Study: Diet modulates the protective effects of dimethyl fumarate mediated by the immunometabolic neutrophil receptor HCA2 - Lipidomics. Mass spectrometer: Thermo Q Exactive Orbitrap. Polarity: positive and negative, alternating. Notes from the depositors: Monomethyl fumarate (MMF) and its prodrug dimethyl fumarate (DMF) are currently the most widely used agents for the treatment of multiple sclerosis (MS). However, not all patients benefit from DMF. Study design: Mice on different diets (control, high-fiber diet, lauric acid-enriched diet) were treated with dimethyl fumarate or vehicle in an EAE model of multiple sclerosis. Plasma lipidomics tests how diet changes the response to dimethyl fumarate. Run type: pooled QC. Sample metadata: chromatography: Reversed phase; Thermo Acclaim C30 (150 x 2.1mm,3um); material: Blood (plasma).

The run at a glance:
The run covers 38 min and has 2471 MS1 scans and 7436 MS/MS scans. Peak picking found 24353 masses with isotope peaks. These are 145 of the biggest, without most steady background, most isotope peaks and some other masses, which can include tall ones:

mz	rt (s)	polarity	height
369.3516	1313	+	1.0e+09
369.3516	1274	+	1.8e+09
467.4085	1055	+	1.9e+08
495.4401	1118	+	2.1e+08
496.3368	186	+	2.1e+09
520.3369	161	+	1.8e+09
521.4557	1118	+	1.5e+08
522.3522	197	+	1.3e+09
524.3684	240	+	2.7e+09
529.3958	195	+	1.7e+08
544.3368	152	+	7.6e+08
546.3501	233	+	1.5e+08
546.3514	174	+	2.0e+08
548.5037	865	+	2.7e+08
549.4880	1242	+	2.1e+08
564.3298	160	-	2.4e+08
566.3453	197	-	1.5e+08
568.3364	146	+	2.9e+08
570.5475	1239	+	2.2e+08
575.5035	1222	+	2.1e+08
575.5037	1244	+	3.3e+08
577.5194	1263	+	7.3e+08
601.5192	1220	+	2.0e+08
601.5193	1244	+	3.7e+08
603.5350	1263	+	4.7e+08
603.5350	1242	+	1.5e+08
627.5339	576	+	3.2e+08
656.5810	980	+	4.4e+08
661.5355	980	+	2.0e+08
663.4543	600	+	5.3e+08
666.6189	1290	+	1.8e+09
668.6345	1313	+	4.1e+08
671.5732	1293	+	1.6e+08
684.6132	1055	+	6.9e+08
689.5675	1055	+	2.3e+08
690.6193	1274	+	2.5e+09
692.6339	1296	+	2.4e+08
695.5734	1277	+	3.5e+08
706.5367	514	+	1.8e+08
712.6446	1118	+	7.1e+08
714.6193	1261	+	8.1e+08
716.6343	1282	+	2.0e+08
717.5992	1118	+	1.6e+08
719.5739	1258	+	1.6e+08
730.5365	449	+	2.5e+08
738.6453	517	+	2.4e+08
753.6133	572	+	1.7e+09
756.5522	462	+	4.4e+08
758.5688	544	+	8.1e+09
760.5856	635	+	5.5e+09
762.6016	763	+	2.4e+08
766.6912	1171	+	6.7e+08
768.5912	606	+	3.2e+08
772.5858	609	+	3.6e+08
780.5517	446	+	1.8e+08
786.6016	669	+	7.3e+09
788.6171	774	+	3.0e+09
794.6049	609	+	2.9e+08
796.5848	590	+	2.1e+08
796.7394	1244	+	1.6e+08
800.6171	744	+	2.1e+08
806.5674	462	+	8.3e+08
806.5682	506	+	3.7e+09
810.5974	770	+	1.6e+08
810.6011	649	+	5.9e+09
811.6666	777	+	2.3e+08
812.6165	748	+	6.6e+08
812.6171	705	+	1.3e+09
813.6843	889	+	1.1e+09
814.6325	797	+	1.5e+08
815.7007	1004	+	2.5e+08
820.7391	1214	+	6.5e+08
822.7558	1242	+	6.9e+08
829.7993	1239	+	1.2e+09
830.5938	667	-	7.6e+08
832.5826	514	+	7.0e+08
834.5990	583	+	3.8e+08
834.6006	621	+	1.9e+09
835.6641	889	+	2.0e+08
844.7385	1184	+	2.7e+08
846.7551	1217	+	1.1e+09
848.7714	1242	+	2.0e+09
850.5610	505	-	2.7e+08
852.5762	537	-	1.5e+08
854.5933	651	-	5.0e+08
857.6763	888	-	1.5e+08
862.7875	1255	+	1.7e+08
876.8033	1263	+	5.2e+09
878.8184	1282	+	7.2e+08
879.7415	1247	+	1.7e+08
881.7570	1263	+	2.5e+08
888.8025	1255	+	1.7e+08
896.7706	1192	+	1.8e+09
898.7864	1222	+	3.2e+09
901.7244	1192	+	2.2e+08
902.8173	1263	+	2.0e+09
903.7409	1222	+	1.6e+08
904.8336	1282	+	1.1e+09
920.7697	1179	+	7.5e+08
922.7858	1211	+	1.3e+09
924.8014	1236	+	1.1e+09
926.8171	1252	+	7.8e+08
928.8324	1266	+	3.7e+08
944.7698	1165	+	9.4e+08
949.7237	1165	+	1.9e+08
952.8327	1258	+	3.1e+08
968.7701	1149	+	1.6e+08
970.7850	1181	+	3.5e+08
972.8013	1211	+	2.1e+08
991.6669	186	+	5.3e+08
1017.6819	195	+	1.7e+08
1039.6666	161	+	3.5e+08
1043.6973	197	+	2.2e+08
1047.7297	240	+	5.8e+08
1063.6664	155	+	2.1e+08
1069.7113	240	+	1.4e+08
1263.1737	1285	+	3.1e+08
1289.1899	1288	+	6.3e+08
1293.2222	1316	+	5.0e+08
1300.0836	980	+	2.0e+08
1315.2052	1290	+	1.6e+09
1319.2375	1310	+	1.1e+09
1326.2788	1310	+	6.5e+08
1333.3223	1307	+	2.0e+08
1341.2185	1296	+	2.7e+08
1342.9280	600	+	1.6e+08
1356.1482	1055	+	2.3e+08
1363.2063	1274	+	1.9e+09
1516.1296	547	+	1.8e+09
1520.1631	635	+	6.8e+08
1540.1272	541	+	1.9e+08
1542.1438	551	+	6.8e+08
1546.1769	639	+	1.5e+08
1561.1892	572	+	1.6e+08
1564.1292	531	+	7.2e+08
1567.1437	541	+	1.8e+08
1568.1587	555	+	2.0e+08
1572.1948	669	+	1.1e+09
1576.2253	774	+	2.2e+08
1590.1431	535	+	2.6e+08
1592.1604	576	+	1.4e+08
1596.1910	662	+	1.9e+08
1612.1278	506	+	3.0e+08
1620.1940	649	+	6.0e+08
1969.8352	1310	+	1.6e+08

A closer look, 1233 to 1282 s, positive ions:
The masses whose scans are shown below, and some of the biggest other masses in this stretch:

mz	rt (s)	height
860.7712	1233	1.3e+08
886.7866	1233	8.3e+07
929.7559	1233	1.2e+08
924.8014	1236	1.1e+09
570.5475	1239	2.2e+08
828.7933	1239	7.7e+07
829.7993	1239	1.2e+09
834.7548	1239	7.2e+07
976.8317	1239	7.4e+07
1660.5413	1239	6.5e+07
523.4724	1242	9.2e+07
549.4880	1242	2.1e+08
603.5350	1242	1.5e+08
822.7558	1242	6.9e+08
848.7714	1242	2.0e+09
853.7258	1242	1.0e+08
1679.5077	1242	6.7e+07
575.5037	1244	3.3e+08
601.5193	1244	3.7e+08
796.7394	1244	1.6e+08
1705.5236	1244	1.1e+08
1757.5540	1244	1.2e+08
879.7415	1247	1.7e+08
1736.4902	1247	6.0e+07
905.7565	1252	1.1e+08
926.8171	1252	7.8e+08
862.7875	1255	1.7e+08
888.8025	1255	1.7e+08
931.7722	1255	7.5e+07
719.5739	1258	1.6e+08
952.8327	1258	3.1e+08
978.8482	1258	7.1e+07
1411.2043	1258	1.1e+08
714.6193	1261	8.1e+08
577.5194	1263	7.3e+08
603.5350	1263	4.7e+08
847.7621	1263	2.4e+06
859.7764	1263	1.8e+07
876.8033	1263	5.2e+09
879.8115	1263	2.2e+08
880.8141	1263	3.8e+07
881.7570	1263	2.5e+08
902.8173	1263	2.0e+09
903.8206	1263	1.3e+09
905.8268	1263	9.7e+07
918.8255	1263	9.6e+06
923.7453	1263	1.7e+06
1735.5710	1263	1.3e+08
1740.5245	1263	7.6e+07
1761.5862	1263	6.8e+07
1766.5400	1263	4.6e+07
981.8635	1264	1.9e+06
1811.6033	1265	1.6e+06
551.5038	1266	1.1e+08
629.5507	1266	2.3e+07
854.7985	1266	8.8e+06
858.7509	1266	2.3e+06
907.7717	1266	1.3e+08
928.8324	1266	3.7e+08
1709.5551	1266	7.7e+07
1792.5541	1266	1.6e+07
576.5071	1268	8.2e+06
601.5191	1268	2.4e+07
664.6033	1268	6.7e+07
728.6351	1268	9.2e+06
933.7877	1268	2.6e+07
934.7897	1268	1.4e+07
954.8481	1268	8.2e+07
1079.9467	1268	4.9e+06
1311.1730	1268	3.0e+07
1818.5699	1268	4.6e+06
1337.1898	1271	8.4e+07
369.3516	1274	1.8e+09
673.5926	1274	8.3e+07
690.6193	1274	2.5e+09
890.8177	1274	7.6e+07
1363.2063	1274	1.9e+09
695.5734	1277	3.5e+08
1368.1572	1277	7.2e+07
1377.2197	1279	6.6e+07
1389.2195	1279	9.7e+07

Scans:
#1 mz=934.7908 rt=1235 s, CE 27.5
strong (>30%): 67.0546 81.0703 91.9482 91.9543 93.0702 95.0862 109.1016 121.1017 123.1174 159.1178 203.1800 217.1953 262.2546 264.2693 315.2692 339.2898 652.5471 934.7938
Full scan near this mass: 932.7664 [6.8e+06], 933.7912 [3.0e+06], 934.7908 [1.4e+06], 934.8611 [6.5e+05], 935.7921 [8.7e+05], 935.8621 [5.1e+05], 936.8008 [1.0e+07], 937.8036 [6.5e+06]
Ion formula C61H105O6+; adduct and structure open. The selected precursor is its M+1 isotope peak.

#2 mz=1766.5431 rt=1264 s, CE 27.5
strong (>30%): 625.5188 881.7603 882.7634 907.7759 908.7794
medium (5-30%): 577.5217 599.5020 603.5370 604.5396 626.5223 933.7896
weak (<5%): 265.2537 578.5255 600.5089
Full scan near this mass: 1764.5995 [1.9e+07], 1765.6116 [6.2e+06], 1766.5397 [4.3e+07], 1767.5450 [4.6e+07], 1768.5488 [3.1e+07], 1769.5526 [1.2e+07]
Tentative composition C114H205O12+. This ion alone may not settle the call. Much of the strong signal is not assigned to this ion.

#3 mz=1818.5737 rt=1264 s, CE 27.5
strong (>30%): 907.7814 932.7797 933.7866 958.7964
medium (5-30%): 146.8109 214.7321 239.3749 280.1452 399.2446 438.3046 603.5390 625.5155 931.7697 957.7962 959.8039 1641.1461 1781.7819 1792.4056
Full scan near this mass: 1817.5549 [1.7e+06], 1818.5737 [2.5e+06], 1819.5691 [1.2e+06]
Ion formula C118H209O12+; adduct and structure open. This ion alone may not settle the call. Much of the strong signal is not assigned to this ion.

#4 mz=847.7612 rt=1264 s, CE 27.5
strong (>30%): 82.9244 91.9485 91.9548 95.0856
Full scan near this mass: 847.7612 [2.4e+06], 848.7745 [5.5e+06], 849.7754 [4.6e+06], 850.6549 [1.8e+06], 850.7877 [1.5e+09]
Ion formula C53H100NO6+; adduct and structure open. The selected precursor is its M+1 isotope peak.

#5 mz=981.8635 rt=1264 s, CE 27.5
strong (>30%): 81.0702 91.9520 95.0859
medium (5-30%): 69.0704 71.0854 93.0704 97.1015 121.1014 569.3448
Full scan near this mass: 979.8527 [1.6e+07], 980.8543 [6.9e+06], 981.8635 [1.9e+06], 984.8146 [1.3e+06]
Low-mass fragments fit 121.1014 C9H13+, 97.1015 C7H13+, 95.0859 C7H11+, 93.0704 C7H9+, 81.0702 C6H9+, 71.0854 C5H11+, 69.0704 C5H9+.

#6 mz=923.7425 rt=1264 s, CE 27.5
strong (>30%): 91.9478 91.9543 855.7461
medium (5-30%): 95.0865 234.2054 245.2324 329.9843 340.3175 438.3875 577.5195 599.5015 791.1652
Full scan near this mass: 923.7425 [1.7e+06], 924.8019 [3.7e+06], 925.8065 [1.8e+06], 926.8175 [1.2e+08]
Tentative composition C57H104KO6+.
Assigned peaks:
855.7461 C55H99O6+ loss of C2H5K
599.5015 C39H67O4+
577.5195 C37H69O4+
438.3875 C31H50O+•
95.0865 C7H11+

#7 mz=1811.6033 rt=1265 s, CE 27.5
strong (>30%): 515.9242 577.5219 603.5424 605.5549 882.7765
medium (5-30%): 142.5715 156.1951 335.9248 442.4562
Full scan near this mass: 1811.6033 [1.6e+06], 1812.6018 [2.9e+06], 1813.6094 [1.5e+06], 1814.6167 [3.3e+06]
Tentative composition C116H212NO12+. This ion alone may not settle the call. Much of the strong signal is not assigned to this ion.

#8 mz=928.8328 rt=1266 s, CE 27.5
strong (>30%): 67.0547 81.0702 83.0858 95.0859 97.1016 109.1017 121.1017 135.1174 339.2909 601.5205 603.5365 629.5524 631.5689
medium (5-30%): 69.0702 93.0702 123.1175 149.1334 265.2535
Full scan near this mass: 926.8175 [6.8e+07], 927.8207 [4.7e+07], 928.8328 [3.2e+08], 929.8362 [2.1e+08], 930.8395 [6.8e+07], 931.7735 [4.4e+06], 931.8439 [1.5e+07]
triacylglycerol; TG 56:4; C59H106O6; [M+NH4]+. Sum composition; the individual chains are not resolved.
Assigned peaks:
631.5689 C41H75O4+
629.5524 C41H73O4+
603.5365 C39H71O4+
601.5205 C39H69O4+
339.2909 C21H39O3+
265.2535 C18H33O+
149.1334 C11H17+
135.1174 C10H15+
123.1175 C9H15+
121.1017 C9H13+
109.1017 C8H13+
97.1016 C7H13+
95.0859 C7H11+
93.0702 C7H9+
83.0858 C6H11+
81.0702 C6H9+
69.0702 C5H9+
67.0547 C5H7+

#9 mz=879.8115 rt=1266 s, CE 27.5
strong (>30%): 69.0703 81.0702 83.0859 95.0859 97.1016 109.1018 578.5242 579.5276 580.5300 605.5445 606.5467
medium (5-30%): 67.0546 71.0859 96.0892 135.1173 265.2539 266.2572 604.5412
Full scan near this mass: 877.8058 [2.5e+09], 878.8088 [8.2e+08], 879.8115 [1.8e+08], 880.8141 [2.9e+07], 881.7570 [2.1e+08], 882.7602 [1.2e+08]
Ion formula C54H107N2O6+; adduct and structure open. This ion alone may not settle the call.
Assigned peaks:
606.5467 C38H72NO4+
605.5445 C34H73N2O6+
580.5300 C36H70NO4+
265.2539 C18H33O+
135.1173 C10H15+
109.1018 C8H13+
97.1016 C7H13+
95.0859 C7H11+
83.0859 C6H11+
81.0702 C6H9+
71.0859 C5H11+
69.0703 C5H9+
67.0546 C5H7+

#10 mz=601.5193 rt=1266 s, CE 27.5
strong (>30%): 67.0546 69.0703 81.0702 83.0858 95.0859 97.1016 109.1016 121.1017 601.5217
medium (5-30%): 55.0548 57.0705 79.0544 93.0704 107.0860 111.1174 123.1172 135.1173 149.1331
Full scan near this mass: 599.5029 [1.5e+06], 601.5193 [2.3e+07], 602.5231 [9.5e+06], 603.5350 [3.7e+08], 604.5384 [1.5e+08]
Ion C39H69O4+, likely [M+H-H2O]+ of C39H70O5; structure open. Likely class: Glycerolipids.
Assigned peaks:
601.5217 C39H69O4+ (precursor)
149.1331 C11H17+
135.1173 C10H15+
123.1172 C9H15+
121.1017 C9H13+
111.1174 C8H15+
109.1016 C8H13+
107.0860 C8H11+
97.1016 C7H13+
95.0859 C7H11+
93.0704 C7H9+
83.0858 C6H11+
81.0702 C6H9+
79.0544 C6H7+
69.0703 C5H9+
67.0546 C5H7+
57.0705 C4H9+
55.0548 C4H7+

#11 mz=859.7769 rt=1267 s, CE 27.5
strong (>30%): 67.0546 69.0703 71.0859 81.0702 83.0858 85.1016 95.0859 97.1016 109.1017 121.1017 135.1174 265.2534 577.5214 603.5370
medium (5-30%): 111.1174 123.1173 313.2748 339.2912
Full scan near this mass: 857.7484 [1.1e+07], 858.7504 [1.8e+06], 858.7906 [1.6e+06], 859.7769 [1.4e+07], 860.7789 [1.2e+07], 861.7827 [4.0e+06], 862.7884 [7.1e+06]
Ion C55H103O6+, likely [M+H]+ of C55H102O6; structure open. Likely class: Glycerolipids.
Assigned peaks:
603.5370 C39H71O4+
577.5214 C37H69O4+
339.2912 C21H39O3+
313.2748 C19H37O3+
265.2534 C18H33O+
135.1174 C10H15+
123.1173 C9H15+
121.1017 C9H13+
111.1174 C8H15+
109.1017 C8H13+
97.1016 C7H13+
95.0859 C7H11+
85.1016 C6H13+
83.0858 C6H11+
81.0702 C6H9+
71.0859 C5H11+
69.0703 C5H9+
67.0546 C5H7+

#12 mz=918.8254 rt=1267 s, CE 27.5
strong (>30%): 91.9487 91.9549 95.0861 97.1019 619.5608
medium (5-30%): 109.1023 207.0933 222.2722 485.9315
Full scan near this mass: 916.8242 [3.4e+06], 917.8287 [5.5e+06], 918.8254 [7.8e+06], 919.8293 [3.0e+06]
Tentative composition C58H110NO6+. The selected precursor is its M+2 isotope peak.

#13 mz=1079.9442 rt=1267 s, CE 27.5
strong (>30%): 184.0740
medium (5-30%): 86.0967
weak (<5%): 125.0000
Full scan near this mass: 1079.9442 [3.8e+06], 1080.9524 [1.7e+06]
Tentative composition C65H128N2O7P+.
Assigned peaks:
184.0740 C5H15NO4P+
86.0967 C5H12N+

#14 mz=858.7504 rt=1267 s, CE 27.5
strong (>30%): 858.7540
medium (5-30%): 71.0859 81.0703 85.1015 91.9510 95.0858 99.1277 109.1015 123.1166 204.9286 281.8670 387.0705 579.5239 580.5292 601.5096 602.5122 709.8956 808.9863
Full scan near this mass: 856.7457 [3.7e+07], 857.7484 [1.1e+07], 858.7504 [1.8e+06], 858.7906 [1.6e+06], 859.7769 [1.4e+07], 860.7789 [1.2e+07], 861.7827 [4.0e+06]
Tentative composition C52H101NNaO6+. This ion alone may not settle the call.
Assigned peaks:
858.7540 C52H101NNaO6+ (precursor)
602.5122 C36H69NNaO4+
123.1166 C9H15+
109.1015 C8H13+
95.0858 C7H11+
85.1015 C6H13+
81.0703 C6H9+
71.0859 C5H11+

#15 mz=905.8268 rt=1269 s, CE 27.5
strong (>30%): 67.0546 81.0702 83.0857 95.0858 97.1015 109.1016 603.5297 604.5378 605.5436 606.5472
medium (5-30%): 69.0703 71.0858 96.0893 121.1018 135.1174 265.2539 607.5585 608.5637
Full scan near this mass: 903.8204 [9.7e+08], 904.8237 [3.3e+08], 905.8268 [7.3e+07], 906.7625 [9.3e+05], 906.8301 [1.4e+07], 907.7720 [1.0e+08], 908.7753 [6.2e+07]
Ion formula C56H109N2O6+; adduct and structure open. This ion alone may not settle the call.
Assigned peaks:
608.5637 C38H74NO4+
606.5472 C38H72NO4+
605.5436 C38H71NO4+•
603.5297 C34H71N2O6+
265.2539 C18H33O+
135.1174 C10H15+
121.1018 C9H13+
109.1016 C8H13+
97.1015 C7H13+
95.0858 C7H11+
83.0857 C6H11+
81.0702 C6H9+
71.0858 C5H11+
69.0703 C5H9+
67.0546 C5H7+

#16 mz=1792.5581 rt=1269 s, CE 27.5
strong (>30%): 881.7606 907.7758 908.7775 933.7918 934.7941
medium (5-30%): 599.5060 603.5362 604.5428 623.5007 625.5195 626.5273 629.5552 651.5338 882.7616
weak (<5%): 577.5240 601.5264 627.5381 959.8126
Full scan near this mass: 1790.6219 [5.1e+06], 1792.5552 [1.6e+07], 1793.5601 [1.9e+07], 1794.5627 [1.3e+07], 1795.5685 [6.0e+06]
Appears at about the same time as scan 6, and together they fit one molecule, C57H104O6, as [M+K]+ there and [2M+Na]+ here. That would make the ion C114H208NaO12+.

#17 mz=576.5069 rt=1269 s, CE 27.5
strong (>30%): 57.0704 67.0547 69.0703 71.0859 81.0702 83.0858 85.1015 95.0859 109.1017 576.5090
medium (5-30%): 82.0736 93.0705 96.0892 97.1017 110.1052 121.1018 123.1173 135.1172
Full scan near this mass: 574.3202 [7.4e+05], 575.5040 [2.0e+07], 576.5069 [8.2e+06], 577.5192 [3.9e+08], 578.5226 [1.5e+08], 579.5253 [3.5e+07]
Low-mass fragments fit 135.1172 C10H15+, 123.1173 C9H15+, 121.1018 C9H13+, 109.1017 C8H13+, 97.1017 C7H13+, 95.0859 C7H11+, 93.0705 C7H9+, 85.1015 C6H13+, 83.0858 C6H11+, 81.0702 C6H9+, 71.0859 C5H11+, 69.0703 C5H9+, 67.0547 C5H7+, 57.0704 C4H9+.

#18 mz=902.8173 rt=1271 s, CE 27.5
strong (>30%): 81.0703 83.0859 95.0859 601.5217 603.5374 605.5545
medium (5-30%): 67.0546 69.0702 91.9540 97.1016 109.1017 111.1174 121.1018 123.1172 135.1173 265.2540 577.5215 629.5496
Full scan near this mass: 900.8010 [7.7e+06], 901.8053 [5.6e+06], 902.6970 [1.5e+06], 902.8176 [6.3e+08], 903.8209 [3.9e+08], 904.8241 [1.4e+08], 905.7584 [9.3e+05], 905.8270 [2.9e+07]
Comes out with scan 6, and the two masses fit one molecule, C57H104O6, as [M+K]+ there and [M+NH4]+ here. Lipid: TG 54:3 (C57H104O6, [M+NH4]+).
Assigned peaks:
629.5496 C41H73O4+
605.5545 C39H73O4+
603.5374 C39H71O4+
601.5217 C39H69O4+
577.5215 C37H69O4+
265.2540 C18H33O+
135.1173 C10H15+
123.1172 C9H15+
121.1018 C9H13+
111.1174 C8H15+
109.1017 C8H13+
97.1016 C7H13+
95.0859 C7H11+
83.0859 C6H11+
81.0703 C6H9+
69.0702 C5H9+
67.0546 C5H7+

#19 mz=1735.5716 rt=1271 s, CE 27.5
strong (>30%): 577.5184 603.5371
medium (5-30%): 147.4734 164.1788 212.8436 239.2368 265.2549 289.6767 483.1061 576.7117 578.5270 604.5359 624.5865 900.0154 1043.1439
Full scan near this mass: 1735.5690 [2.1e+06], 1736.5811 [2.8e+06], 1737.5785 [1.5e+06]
Elutes with scan 11, and the two masses fit one molecule, C55H102O6, as [M+H]+ there and [2M+NH4]+ here. That would make the ion C110H208NO12+.

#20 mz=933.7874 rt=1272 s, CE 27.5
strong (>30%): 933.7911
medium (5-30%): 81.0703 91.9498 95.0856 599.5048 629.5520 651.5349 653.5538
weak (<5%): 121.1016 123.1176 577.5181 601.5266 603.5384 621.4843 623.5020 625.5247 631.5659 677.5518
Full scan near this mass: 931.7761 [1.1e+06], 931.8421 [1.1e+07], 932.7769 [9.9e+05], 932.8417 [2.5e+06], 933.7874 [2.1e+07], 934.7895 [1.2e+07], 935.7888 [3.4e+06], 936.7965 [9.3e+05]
Comes out with scan 8, and together they fit one molecule, C59H106O6, as [M+NH4]+ there and [M+Na]+ here. That would make the ion C59H106NaO6+.
Assigned peaks:
933.7911 C59H106NaO6+ (precursor)
677.5518 C43H74NaO4+
625.5247 C41H69O4+
621.4843 C39H66NaO4+
123.1176 C9H15+
121.1016 C9H13+
95.0856 C7H11+
81.0703 C6H9+

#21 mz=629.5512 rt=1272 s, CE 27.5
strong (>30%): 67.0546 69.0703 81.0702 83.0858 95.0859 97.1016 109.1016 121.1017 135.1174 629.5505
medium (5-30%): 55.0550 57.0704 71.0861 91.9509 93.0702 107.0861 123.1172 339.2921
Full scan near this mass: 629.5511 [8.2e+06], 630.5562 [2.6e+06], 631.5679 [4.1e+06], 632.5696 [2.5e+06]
Appears at about the same time as scan 8, whose fragments include this mass, so it may be a piece broken off in the ion source. From this scan alone: Tentative composition C41H73O4+.
Assigned peaks:
629.5505 C41H73O4+ (precursor)
339.2921 C21H39O3+
135.1174 C10H15+
123.1172 C9H15+
121.1017 C9H13+
109.1016 C8H13+
107.0861 C8H11+
97.1016 C7H13+
95.0859 C7H11+
93.0702 C7H9+
83.0858 C6H11+
81.0702 C6H9+
71.0861 C5H11+
69.0703 C5H9+
67.0546 C5H7+
57.0704 C4H9+
55.0550 C4H7+

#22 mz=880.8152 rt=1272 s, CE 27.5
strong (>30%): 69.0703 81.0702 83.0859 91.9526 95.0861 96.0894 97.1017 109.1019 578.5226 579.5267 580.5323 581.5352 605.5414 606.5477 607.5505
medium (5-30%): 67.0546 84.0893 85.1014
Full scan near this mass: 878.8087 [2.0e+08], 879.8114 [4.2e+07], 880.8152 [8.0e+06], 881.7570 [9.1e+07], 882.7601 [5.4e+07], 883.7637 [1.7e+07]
Low-mass fragments fit 109.1019 C8H13+, 97.1017 C7H13+, 95.0861 C7H11+, 85.1014 C6H13+, 83.0859 C6H11+, 81.0702 C6H9+, 69.0703 C5H9+, 67.0546 C5H7+.

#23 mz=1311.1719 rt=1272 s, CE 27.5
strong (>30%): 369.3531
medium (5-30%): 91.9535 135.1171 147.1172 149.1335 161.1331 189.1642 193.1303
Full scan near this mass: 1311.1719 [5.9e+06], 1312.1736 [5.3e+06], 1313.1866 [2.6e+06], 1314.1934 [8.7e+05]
Probably CE 18:3, C45H74O2, as [2M+NH4]+. This ion alone may not settle the call.
Assigned peaks:
369.3531 C27H45+
189.1642 C14H21+
161.1331 C12H17+
149.1335 C11H17+
147.1172 C11H15+
135.1171 C10H15+

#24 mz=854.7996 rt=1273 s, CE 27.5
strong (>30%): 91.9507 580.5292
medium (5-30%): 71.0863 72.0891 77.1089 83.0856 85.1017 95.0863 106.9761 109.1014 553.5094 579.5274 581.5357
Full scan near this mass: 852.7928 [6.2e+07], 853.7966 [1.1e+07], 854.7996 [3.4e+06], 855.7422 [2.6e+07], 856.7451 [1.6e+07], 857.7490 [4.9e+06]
Low-mass fragments fit 109.1014 C8H13+, 95.0863 C7H11+, 85.1017 C6H13+, 83.0856 C6H11+, 71.0863 C5H11+.

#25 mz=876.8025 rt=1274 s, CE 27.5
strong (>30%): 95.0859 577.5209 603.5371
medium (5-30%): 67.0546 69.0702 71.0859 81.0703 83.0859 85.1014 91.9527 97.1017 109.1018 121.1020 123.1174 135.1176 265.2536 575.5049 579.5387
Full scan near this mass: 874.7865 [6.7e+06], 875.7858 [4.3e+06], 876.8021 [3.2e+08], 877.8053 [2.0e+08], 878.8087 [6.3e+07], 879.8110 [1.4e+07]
Appears at about the same time as scan 11, and the two masses fit one molecule, C55H102O6, as [M+H]+ there and [M+NH4]+ here. triacylglycerol; TG 52:2; C55H102O6; [M+NH4]+.
Assigned peaks:
603.5371 C39H71O4+
579.5387 C37H71O4+
577.5209 C37H69O4+
575.5049 C37H67O4+
265.2536 C18H33O+
135.1176 C10H15+
123.1174 C9H15+
121.1020 C9H13+
109.1018 C8H13+
97.1017 C7H13+
95.0859 C7H11+
85.1014 C6H13+
83.0859 C6H11+
81.0703 C6H9+
71.0859 C5H11+
69.0702 C5H9+
67.0546 C5H7+

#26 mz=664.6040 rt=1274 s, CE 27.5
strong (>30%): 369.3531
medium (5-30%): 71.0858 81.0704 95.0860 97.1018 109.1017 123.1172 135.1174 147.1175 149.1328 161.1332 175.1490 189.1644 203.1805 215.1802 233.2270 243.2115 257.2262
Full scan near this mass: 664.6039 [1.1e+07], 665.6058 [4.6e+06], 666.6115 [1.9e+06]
Elutes with scan 23, and the two masses fit one molecule, C45H74O2, as [2M+NH4]+ there and [M+NH4]+ here. cholesteryl ester; CE 18:3; C45H74O2; [M+NH4]+.
Assigned peaks:
369.3531 C27H45+
257.2262 C19H29+
243.2115 C18H27+
233.2270 C17H29+
215.1802 C16H23+
203.1805 C15H23+
189.1644 C14H21+
175.1490 C13H19+
161.1332 C12H17+
149.1328 C11H17+
147.1175 C11H15+
135.1174 C10H15+
123.1172 C9H15+
109.1017 C8H13+
97.1018 C7H13+
95.0860 C7H11+
81.0704 C6H9+
71.0858 C5H11+

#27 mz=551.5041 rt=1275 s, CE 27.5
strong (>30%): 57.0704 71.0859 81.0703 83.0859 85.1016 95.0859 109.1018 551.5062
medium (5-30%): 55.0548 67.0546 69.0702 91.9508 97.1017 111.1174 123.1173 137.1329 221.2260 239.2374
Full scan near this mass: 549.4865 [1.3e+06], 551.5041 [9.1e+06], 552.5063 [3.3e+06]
Ion formula C35H67O4+; adduct and structure open. Likely class: Glycerolipids.
Assigned peaks:
551.5062 C35H67O4+ (precursor)
239.2374 C16H31O+
221.2260 C16H29+
137.1329 C10H17+
123.1173 C9H15+
111.1174 C8H15+
109.1018 C8H13+
97.1017 C7H13+
95.0859 C7H11+
85.1016 C6H13+
83.0859 C6H11+
81.0703 C6H9+
71.0859 C5H11+
69.0702 C5H9+
67.0546 C5H7+
57.0704 C4H9+
55.0548 C4H7+

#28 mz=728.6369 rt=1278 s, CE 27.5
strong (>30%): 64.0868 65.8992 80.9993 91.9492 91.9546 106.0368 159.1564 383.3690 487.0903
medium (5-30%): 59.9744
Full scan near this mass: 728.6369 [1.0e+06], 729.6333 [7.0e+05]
Tentative composition C50H82NO2+. A better scan would help confirm this. Much of the strong signal is not assigned to this ion.

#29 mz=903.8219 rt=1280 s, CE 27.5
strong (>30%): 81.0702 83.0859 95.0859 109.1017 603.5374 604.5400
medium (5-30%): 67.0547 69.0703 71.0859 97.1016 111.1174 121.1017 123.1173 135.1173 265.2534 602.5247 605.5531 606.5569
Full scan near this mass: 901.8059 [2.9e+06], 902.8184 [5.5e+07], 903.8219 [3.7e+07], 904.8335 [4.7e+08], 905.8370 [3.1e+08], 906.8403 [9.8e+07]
Ion formula C57H108NO6+; adduct and structure open. Likely class: Glycerolipids. The selected precursor is its M+1 isotope peak.

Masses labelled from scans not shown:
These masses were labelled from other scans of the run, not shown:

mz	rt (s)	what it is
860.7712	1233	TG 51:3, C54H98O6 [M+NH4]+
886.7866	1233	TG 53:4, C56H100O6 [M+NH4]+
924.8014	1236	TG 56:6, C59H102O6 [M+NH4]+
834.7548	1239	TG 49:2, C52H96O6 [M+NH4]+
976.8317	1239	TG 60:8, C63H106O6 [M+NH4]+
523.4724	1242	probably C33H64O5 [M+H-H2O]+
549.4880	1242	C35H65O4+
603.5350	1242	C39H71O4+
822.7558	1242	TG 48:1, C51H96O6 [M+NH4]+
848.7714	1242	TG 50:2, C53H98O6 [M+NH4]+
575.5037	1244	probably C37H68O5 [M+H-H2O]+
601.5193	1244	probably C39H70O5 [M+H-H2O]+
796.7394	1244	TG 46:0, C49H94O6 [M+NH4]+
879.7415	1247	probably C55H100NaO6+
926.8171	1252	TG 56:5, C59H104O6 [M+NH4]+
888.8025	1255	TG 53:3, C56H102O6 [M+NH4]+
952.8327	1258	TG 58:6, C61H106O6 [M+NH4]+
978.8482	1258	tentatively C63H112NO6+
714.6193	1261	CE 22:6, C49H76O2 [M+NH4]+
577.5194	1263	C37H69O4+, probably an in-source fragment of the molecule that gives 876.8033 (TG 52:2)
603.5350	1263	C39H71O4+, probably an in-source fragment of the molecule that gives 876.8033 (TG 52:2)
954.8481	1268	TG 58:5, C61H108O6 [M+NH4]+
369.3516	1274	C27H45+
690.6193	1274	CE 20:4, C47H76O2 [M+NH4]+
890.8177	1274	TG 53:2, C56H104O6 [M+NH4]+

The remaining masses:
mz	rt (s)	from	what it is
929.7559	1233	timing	probably [M+Na]+ of the molecule that gives 924.8014 (TG 56:6)
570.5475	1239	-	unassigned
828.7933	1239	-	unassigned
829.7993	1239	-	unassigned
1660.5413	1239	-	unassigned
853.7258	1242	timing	probably [M+Na]+ of the molecule that gives 848.7714 (TG 50:2)
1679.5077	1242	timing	probably [2M+NH4]+ of the molecule that gives 848.7714 (TG 50:2)
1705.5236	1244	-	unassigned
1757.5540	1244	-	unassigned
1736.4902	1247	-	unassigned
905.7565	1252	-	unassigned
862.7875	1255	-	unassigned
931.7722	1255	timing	probably [M+Na]+ of the molecule that gives 926.8171 (TG 56:5)
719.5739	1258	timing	probably [M+Na]+ of the molecule that gives 714.6193 (CE 22:6)
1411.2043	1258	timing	probably [2M+NH4]+ of the molecule that gives 714.6193 (CE 22:6)
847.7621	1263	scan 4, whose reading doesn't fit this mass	unassigned
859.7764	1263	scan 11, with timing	probably [M+H]+ of the molecule that gives 876.8033 (TG 52:2)
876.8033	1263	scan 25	TG 52:2, C55H102O6 [M+NH4]+
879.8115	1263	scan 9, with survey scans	probably an isotope peak of 876.8033, and not the ion that its scan alone suggests
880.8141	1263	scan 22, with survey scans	probably an isotope peak of 876.8033
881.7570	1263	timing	probably [M+Na]+ of the molecule that gives 876.8033 (TG 52:2)
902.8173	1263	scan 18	TG 54:3, C57H104O6 [M+NH4]+
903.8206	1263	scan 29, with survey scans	probably an isotope peak of 902.8173
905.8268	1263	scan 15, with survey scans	probably an isotope peak of 902.8173, and not the ion that its scan alone suggests
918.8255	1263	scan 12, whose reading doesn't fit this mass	unassigned
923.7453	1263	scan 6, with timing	probably [M+K]+ of the molecule that gives 902.8173 (TG 54:3)
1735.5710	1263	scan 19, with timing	probably [2M+NH4]+ of the molecule that gives 876.8033 (TG 52:2)
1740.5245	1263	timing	probably [2M+Na]+ of the molecule that gives 876.8033 (TG 52:2)
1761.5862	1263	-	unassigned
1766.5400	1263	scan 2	tentatively C114H205O12+ (the spectrum may be mixed)
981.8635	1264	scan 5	unassigned
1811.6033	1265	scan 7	tentatively C116H212NO12+ (the spectrum may be mixed)
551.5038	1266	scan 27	C35H67O4+
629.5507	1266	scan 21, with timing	C41H73O4+, probably an in-source fragment of the molecule that gives 902.8173 (TG 54:3)
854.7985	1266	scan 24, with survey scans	probably an isotope peak of 850.7874
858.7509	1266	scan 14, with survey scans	probably an isotope peak of 855.7423, and not the ion that its scan alone suggests
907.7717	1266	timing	probably [M+Na]+ of the molecule that gives 902.8173 (TG 54:3)
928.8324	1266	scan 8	TG 56:4, C59H106O6 [M+NH4]+
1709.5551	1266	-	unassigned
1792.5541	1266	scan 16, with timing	probably [2M+Na]+ of the molecule that gives 902.8173 (TG 54:3)
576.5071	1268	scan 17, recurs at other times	unassigned (perhaps background, or a peak's tail)
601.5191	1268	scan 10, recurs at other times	probably C39H70O5 [M+H-H2O]+ (perhaps background, or a peak's tail)
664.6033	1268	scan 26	CE 18:3, C45H74O2 [M+NH4]+
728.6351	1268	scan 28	tentatively C50H82NO2+ (the spectrum may be mixed)
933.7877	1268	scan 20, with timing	probably [M+Na]+ of the molecule that gives 928.8324 (TG 56:4)
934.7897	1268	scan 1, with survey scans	probably an isotope peak of 933.7877
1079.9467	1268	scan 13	tentatively C65H128N2O7P+
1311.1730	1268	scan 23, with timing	probably [2M+NH4]+ of the molecule that gives 664.6033 (CE 18:3)
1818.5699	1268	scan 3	probably C118H209O12+ (the spectrum may be mixed)
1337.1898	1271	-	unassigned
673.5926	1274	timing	probably [M+H]+ of the molecule that gives 690.6193 (CE 20:4)
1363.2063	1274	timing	probably [2M+NH4]+ of the molecule that gives 690.6193 (CE 20:4)
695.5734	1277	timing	probably [M+Na]+ of the molecule that gives 690.6193 (CE 20:4)
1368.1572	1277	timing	probably [2M+Na]+ of the molecule that gives 690.6193 (CE 20:4)
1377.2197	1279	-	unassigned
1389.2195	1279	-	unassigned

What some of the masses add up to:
- At 1236 s, 2 masses probably come from one molecule, TG 56:6 (C59H102O6): 924.8014 [M+NH4]+ and 929.7559 [M+Na]+.
- At 1242 s, 3 masses probably come from one molecule, TG 50:2 (C53H98O6): 848.7714 [M+NH4]+, 853.7258 [M+Na]+ and 1679.5077 [2M+NH4]+.
- At 1252 s, 2 masses probably come from one molecule, TG 56:5 (C59H104O6): 926.8171 [M+NH4]+ and 931.7722 [M+Na]+.
- At 1261 s, 3 masses probably come from one molecule, CE 22:6 (C49H76O2): 714.6193 [M+NH4]+, 719.5739 [M+Na]+ and 1411.2043 [2M+NH4]+.
- At 1263 s, 7 masses probably come from one molecule, TG 52:2 (C55H102O6): 876.8033 [M+NH4]+, 859.7764 [M+H]+, 881.7570 [M+Na]+, 1740.5245 [2M+Na]+, 1735.5710 [2M+NH4]+, 577.5194 fragment and 603.5350 fragment.
- At 1263 s, 5 masses probably come from one molecule, TG 54:3 (C57H104O6): 902.8173 [M+NH4]+, 907.7717 [M+Na]+, 923.7453 [M+K]+, 1792.5541 [2M+Na]+ and 629.5507 fragment.
- At 1266 s, 2 masses probably come from one molecule, TG 56:4 (C59H106O6): 928.8324 [M+NH4]+ and 933.7877 [M+Na]+.
- At 1268 s, 2 masses probably come from one molecule, CE 18:3 (C45H74O2): 664.6033 [M+NH4]+ and 1311.1730 [2M+NH4]+.
- At 1274 s, 5 masses probably come from one molecule, CE 20:4 (C47H76O2): 690.6193 [M+NH4]+, 673.5926 [M+H]+, 695.5734 [M+Na]+, 1368.1572 [2M+Na]+ and 1363.2063 [2M+NH4]+.